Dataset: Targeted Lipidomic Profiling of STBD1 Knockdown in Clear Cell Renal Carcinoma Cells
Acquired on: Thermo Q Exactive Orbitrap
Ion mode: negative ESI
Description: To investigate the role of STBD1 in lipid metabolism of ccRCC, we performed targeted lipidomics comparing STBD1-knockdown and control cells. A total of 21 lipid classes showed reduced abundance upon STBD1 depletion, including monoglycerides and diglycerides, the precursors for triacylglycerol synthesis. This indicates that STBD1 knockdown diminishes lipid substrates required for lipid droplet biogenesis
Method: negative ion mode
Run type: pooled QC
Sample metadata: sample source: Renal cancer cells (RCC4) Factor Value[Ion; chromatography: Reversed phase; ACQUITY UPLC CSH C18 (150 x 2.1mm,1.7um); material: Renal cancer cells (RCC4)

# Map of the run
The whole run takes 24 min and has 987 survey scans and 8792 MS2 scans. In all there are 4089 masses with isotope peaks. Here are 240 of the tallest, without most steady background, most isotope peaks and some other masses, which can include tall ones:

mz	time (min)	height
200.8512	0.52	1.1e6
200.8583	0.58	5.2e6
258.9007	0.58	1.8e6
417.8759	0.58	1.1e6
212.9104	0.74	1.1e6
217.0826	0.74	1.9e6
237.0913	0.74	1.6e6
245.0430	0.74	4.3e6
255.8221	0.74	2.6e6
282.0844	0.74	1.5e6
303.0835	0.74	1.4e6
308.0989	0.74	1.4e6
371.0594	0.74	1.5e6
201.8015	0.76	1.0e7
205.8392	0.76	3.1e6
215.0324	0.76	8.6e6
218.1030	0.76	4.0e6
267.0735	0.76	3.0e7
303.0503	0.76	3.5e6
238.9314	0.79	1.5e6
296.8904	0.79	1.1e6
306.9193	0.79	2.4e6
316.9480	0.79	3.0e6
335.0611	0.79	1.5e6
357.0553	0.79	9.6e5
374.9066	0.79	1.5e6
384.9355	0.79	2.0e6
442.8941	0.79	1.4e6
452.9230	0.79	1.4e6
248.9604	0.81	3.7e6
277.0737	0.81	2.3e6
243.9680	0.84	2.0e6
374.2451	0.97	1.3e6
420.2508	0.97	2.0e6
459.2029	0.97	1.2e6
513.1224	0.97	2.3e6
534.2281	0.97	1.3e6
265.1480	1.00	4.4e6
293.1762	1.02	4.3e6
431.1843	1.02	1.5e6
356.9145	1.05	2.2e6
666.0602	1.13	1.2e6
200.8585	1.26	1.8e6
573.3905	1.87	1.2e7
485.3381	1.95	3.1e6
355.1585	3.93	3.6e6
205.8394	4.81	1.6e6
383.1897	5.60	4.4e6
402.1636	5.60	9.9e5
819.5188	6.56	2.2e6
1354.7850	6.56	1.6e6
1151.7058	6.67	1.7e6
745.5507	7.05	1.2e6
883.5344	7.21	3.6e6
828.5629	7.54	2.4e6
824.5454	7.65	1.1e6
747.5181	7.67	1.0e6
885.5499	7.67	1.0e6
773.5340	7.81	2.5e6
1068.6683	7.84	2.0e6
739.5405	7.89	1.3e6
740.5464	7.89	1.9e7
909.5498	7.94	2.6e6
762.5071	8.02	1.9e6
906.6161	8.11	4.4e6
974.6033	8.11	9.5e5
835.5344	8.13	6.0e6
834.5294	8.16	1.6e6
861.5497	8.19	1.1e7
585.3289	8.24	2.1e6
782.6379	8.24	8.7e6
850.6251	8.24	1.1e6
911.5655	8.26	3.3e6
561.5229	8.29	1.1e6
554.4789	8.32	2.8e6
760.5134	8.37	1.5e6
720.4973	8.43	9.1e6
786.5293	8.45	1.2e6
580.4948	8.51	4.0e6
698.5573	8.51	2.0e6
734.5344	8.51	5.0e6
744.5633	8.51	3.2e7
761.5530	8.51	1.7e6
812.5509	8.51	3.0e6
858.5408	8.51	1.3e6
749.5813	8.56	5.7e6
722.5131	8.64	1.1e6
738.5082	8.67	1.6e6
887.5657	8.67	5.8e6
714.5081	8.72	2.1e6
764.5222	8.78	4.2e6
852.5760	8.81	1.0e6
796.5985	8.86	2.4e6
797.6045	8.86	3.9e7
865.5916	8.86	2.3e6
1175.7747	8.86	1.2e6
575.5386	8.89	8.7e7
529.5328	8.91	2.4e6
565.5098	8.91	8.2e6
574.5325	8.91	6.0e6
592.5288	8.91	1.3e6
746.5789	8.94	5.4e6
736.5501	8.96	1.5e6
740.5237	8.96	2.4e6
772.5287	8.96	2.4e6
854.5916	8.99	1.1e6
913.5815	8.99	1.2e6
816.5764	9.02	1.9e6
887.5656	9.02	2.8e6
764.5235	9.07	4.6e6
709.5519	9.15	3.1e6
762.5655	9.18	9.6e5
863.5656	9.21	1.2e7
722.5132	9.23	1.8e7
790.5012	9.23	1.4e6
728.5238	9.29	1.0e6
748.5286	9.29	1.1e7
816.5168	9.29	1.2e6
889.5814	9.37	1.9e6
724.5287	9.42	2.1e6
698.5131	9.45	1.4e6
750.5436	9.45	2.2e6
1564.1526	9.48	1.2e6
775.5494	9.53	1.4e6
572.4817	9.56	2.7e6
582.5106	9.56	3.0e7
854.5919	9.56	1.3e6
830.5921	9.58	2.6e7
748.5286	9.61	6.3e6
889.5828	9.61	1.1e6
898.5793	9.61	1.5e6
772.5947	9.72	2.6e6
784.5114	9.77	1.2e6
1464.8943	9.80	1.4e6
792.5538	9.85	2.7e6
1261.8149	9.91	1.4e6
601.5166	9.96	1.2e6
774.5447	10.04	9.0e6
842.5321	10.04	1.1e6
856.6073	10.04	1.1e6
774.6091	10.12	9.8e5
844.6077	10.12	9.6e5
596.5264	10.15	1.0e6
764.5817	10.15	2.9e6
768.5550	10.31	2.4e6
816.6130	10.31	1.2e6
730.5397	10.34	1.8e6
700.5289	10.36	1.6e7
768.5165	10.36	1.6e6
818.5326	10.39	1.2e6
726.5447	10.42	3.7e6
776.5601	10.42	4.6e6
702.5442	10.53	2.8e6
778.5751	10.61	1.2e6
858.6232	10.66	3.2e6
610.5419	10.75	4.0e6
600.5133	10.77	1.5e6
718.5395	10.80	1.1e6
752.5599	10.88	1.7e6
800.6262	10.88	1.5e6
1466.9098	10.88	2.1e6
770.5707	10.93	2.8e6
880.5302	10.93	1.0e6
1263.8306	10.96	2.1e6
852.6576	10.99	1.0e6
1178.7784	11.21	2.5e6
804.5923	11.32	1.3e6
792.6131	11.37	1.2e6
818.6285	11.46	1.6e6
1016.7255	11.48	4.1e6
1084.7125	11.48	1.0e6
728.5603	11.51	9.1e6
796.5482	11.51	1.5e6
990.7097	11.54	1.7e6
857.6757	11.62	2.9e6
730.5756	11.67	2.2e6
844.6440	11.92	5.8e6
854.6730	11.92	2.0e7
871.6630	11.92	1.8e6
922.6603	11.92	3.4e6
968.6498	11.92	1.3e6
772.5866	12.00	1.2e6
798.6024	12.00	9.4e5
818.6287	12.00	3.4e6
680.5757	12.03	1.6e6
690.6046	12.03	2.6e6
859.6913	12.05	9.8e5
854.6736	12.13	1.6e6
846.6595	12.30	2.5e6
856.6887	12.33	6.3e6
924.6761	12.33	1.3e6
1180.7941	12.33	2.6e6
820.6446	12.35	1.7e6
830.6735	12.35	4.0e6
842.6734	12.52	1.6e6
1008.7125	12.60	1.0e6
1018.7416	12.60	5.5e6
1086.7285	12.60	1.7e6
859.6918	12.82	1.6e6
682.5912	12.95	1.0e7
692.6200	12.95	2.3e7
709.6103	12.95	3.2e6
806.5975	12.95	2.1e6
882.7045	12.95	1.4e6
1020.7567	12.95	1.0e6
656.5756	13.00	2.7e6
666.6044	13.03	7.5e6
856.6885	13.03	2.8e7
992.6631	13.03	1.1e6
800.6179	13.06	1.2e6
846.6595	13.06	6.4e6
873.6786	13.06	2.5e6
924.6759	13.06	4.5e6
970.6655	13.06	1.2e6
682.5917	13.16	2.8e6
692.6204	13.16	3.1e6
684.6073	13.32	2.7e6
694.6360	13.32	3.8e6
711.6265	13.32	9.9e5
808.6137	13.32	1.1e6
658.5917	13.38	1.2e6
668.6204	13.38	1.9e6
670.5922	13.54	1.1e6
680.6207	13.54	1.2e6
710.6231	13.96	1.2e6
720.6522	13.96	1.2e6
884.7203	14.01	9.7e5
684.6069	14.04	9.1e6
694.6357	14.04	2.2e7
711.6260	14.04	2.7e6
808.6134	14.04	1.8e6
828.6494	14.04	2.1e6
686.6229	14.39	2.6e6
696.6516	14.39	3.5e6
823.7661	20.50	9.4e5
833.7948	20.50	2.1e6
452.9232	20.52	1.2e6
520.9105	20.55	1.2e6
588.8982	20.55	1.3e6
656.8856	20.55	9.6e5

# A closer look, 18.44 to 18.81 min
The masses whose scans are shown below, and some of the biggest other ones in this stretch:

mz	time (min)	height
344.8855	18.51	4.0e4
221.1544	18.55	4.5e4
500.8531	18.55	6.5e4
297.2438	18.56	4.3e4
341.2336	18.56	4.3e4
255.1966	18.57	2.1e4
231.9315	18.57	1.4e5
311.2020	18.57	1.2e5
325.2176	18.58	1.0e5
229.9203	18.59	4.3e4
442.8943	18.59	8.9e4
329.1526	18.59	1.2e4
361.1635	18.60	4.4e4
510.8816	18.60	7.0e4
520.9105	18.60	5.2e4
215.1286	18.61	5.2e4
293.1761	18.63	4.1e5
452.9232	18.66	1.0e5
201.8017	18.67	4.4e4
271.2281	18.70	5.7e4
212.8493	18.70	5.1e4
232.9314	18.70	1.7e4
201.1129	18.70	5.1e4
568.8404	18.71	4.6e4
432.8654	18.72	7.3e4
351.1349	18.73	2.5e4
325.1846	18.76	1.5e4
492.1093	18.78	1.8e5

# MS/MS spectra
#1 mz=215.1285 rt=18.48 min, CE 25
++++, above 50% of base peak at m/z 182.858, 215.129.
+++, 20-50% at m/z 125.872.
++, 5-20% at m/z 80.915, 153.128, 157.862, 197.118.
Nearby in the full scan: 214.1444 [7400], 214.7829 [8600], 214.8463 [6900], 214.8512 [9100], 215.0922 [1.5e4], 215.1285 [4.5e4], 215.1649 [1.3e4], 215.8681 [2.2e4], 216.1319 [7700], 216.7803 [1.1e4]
C11H19O4-; most likely C11H20O4 as [M-H]-. No structure assigned. The spectrum may be mixed.

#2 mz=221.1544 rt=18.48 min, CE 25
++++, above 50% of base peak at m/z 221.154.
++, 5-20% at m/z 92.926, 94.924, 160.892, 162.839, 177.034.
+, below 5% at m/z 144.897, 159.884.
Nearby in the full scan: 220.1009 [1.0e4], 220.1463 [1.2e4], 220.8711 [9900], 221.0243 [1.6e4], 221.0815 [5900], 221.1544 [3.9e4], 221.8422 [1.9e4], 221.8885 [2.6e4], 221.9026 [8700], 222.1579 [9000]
Composition C14H21O2-; not identified further. May be an in-source fragment. The spectrum may be mixed.

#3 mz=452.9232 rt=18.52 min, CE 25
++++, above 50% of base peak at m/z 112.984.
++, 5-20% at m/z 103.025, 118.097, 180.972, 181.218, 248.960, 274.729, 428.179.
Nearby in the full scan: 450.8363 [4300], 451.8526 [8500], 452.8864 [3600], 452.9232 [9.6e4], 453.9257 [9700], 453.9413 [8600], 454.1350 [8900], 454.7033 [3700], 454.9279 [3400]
Likely inorganic or metal-containing ion.

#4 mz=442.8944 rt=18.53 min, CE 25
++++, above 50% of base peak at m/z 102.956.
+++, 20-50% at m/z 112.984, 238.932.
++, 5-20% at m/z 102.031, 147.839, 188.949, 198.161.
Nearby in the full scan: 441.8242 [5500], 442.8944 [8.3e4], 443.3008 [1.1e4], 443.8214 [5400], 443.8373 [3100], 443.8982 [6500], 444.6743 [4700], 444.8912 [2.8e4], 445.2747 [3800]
Likely inorganic or metal-containing ion.

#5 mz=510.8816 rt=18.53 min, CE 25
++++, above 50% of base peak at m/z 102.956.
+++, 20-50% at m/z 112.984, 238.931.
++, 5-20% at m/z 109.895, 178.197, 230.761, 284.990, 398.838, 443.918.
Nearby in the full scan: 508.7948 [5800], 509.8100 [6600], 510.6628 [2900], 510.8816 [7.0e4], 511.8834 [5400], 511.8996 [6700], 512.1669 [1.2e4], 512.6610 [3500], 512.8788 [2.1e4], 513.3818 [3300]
Likely inorganic or metal-containing ion. A better scan would help confirm this.

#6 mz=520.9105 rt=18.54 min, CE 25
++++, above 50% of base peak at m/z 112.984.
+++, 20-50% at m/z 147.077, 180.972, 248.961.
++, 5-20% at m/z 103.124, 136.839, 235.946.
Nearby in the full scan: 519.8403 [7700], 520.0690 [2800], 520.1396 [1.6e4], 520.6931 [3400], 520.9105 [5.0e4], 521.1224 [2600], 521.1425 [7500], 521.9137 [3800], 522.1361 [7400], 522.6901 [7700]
Likely inorganic or metal-containing ion.

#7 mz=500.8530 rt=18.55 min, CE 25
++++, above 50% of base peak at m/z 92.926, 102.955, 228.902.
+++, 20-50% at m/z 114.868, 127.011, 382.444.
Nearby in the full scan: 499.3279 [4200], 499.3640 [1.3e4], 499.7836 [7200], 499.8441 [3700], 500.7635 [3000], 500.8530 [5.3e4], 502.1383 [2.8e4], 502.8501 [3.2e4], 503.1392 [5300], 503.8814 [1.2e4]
Likely inorganic or metal-containing ion.

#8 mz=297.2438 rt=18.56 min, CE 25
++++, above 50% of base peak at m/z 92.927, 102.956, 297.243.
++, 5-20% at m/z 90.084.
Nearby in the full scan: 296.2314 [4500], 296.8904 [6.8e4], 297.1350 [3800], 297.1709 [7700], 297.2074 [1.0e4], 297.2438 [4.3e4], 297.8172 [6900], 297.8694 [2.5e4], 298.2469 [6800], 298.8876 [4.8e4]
Ion formula probably C18H33O3-. Some main peaks are unassigned, so the spectrum may be mixed. The spectrum may be mixed.

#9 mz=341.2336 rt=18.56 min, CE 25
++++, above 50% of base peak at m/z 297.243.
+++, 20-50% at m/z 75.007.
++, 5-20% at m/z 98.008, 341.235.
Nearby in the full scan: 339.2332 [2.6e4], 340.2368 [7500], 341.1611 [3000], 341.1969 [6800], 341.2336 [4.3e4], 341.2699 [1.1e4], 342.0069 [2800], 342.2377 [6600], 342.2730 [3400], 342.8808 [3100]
Composition C19H33O5-; not identified further.
Peaks: m/z 341.235 C19H33O5- (precursor) | m/z 297.243 C18H33O3- loss of CO2

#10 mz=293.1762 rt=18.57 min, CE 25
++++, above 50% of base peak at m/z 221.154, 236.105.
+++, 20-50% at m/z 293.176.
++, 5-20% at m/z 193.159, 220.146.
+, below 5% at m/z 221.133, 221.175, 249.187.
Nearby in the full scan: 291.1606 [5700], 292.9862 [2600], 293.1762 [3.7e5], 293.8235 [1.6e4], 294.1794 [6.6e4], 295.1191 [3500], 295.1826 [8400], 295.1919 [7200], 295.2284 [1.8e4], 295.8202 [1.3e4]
Composition C17H25O4-; not identified further.
Peaks: m/z 293.176 C17H25O4- (precursor) | m/z 236.105 C13H16O4-• | m/z 221.154 C14H21O2- loss of C3H4O2 | m/z 220.146 C14H20O2-• | m/z 193.159 C13H21O-

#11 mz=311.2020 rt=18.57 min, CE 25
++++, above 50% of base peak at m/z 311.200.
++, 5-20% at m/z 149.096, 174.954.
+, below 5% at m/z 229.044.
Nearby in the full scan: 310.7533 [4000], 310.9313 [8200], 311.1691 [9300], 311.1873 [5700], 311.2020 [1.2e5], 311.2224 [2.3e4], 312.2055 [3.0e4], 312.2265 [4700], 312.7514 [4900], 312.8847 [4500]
Ion formula probably C21H27O2-.

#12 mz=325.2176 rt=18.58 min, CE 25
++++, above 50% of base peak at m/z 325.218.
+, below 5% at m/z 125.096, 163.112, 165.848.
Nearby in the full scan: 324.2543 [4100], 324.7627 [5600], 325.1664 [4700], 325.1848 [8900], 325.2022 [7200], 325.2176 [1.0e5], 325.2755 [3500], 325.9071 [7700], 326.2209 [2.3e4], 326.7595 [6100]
Ion formula probably C22H29O2-.

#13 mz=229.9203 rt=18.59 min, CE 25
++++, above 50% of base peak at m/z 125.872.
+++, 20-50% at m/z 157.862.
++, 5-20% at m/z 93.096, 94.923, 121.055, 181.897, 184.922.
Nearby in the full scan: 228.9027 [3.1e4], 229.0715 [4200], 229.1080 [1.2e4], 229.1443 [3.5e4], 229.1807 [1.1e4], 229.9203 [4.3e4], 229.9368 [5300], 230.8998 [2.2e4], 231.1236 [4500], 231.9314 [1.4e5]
Likely inorganic or metal-containing ion.

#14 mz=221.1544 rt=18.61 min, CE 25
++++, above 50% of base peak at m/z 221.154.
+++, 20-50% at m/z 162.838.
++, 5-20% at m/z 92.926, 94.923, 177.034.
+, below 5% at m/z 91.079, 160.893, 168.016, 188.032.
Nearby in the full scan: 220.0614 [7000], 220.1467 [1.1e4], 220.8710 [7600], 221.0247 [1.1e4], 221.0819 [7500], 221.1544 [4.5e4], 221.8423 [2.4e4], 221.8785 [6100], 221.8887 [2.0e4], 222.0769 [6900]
Composition C14H21O2-; not identified further. May be an in-source fragment.

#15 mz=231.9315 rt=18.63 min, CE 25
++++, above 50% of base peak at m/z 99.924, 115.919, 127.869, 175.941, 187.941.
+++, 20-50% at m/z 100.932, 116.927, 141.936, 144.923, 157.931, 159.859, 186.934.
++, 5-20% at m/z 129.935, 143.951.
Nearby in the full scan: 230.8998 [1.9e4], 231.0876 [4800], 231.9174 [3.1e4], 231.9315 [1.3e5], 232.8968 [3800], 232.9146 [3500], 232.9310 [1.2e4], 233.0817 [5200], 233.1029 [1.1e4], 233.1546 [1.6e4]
Likely inorganic or metal-containing ion.

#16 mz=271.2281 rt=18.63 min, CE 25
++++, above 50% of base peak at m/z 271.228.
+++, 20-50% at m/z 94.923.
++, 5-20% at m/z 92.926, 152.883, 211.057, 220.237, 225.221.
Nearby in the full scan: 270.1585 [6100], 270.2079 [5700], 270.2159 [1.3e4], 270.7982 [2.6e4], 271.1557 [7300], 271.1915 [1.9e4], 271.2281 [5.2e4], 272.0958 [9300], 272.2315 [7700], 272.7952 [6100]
Ion formula probably C16H31O3-. The spectrum may be mixed.

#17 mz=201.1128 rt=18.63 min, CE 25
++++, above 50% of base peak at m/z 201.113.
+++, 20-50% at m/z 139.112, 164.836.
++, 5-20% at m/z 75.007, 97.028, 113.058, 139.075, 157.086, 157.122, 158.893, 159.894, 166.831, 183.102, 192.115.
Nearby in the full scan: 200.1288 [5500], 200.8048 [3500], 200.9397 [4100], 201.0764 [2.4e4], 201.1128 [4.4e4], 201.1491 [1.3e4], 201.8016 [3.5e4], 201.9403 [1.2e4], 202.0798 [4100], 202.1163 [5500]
Composition C10H17O4-; not identified further. The spectrum may be mixed.

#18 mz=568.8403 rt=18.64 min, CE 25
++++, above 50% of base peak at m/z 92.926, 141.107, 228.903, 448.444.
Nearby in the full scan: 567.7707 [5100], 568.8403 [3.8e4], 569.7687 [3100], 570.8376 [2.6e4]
Likely inorganic or metal-containing ion. A better scan would help confirm this.

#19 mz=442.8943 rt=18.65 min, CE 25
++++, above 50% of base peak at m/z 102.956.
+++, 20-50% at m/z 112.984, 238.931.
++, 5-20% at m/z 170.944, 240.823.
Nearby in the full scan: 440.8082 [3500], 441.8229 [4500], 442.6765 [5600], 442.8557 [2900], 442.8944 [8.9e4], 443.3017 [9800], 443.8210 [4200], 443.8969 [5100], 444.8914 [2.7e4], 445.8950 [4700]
Likely inorganic or metal-containing ion.

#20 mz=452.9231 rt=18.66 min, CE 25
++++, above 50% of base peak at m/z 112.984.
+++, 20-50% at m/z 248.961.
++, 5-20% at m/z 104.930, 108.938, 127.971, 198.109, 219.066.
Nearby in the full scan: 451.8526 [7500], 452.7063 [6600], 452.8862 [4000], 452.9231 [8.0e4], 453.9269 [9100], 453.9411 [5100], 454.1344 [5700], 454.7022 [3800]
Likely inorganic or metal-containing ion.

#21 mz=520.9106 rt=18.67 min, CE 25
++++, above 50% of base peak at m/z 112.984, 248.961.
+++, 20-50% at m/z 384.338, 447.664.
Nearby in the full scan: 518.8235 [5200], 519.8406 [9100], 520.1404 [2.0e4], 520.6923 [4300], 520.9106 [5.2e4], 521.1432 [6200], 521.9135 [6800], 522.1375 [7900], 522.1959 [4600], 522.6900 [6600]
Likely inorganic or metal-containing ion.

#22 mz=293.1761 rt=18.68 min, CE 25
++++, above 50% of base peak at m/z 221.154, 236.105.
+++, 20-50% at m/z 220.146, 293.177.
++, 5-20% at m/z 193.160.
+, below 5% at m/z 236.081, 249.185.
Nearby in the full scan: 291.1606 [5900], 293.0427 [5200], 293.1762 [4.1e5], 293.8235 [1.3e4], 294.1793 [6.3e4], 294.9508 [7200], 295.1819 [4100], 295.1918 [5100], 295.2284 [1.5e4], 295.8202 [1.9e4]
Composition C17H25O4-; not identified further.
Peaks: m/z 293.177 C17H25O4- (precursor) | m/z 236.105 C13H16O4-• | m/z 221.154 C14H21O2- loss of C3H4O2 | m/z 220.146 C14H20O2-• | m/z 193.160 C13H21O-

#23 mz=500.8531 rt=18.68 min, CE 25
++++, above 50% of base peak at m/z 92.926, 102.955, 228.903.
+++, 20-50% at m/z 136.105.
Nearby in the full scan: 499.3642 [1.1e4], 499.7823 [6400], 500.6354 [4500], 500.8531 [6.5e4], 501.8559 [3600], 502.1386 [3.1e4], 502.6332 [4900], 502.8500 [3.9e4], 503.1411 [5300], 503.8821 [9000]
Likely inorganic or metal-containing ion. A better scan would help confirm this.

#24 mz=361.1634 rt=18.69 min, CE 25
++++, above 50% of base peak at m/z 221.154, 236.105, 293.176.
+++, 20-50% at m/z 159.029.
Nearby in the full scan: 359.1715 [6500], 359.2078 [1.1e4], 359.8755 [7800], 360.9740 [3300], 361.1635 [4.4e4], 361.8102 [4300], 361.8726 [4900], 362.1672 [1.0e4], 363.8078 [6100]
C18H26NaO6-; most likely C17H26O4 as [M-H+HCOONa]-. No structure assigned. This ion alone may not settle the call.
Peaks: m/z 293.176 C17H25O4- loss of CHNaO2 | m/z 236.105 C13H16O4-• | m/z 221.154 C14H21O2-

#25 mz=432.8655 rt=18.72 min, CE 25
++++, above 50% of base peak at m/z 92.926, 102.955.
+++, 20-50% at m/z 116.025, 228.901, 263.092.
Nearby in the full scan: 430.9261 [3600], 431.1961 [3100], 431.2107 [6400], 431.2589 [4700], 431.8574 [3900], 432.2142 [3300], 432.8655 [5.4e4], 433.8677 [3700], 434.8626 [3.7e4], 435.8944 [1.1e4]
Likely inorganic or metal-containing ion.

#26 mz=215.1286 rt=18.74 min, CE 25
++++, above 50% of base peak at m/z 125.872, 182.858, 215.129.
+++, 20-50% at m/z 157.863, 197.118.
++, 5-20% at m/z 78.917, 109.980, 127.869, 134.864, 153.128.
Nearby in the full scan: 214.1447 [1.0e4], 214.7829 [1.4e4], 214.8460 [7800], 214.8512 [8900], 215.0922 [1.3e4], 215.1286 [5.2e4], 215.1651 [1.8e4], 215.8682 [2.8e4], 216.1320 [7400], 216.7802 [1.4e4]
Ion formula probably C11H19O4-. A better scan would help confirm this. The spectrum may be mixed.

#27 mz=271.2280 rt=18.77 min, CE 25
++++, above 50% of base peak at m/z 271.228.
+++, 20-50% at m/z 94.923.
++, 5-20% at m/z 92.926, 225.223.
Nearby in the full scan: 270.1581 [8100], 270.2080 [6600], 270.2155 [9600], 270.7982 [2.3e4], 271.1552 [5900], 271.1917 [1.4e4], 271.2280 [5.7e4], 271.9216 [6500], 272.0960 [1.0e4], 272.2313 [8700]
Composition C16H31O3-; not identified further.

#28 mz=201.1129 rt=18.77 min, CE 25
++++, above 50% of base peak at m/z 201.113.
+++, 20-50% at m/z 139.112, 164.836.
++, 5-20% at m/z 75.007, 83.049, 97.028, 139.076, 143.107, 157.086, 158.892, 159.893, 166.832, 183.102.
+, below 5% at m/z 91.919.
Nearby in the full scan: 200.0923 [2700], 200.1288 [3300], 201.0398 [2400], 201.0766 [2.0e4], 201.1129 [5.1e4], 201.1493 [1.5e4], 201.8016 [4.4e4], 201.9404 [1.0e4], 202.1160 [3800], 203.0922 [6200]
Ion formula probably C10H17O4-. A better scan would help confirm this.

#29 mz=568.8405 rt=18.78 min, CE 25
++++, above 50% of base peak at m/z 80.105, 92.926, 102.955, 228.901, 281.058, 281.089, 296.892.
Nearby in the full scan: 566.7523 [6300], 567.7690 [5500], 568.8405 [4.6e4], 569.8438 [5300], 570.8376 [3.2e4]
Likely inorganic or metal-containing ion.

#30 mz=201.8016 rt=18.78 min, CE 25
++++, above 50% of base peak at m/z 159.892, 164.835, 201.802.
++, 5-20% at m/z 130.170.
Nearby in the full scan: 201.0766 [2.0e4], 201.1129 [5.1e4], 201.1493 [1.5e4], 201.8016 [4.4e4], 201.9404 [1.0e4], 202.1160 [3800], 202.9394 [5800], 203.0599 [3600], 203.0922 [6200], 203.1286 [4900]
Likely inorganic or metal-containing ion. A better scan would help confirm this.

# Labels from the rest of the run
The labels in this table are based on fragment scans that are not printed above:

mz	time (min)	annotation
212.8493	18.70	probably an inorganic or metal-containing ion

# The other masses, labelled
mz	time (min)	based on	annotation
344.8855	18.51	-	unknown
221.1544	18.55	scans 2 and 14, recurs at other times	probably C14H21O2- (the spectrum may be mixed) (perhaps background, or a peak's tail)
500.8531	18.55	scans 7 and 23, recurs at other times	probably an inorganic or metal-containing ion (perhaps background, or a peak's tail)
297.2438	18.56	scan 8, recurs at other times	tentatively C18H33O3- (the spectrum may be mixed) (perhaps background, or a peak's tail)
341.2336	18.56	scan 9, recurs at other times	C19H33O5- (perhaps background, or a peak's tail)
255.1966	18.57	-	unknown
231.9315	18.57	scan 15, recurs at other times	probably an inorganic or metal-containing ion (perhaps background, or a peak's tail)
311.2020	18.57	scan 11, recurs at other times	tentatively C21H27O2- (perhaps background, or a peak's tail)
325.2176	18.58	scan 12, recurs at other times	tentatively C22H29O2- (perhaps background, or a peak's tail)
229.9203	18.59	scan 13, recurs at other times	probably an inorganic or metal-containing ion (perhaps background, or a peak's tail)
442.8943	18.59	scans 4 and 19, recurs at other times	probably an inorganic or metal-containing ion (perhaps background, or a peak's tail)
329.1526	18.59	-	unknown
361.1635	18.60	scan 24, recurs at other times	probably C17H26O4 [M-H+HCOONa]- (perhaps background, or a peak's tail)
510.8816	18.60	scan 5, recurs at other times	probably an inorganic or metal-containing ion (perhaps background, or a peak's tail)
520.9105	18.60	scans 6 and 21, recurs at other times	probably an inorganic or metal-containing ion (perhaps background, or a peak's tail)
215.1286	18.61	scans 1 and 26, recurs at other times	probably C11H20O4 [M-H]- (the spectrum may be mixed) (perhaps background, or a peak's tail)
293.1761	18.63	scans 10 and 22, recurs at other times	C17H25O4- (perhaps background, or a peak's tail)
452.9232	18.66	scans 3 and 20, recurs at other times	probably an inorganic or metal-containing ion (perhaps background, or a peak's tail)
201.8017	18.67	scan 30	probably an inorganic or metal-containing ion
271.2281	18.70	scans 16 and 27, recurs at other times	tentatively C16H31O3- (the spectrum may be mixed) (perhaps background, or a peak's tail)
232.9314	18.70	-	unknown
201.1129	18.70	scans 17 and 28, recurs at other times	probably C10H17O4- (the spectrum may be mixed) (perhaps background, or a peak's tail)
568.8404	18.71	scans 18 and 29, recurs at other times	probably an inorganic or metal-containing ion (perhaps background, or a peak's tail)
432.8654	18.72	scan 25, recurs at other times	probably an inorganic or metal-containing ion (perhaps background, or a peak's tail)
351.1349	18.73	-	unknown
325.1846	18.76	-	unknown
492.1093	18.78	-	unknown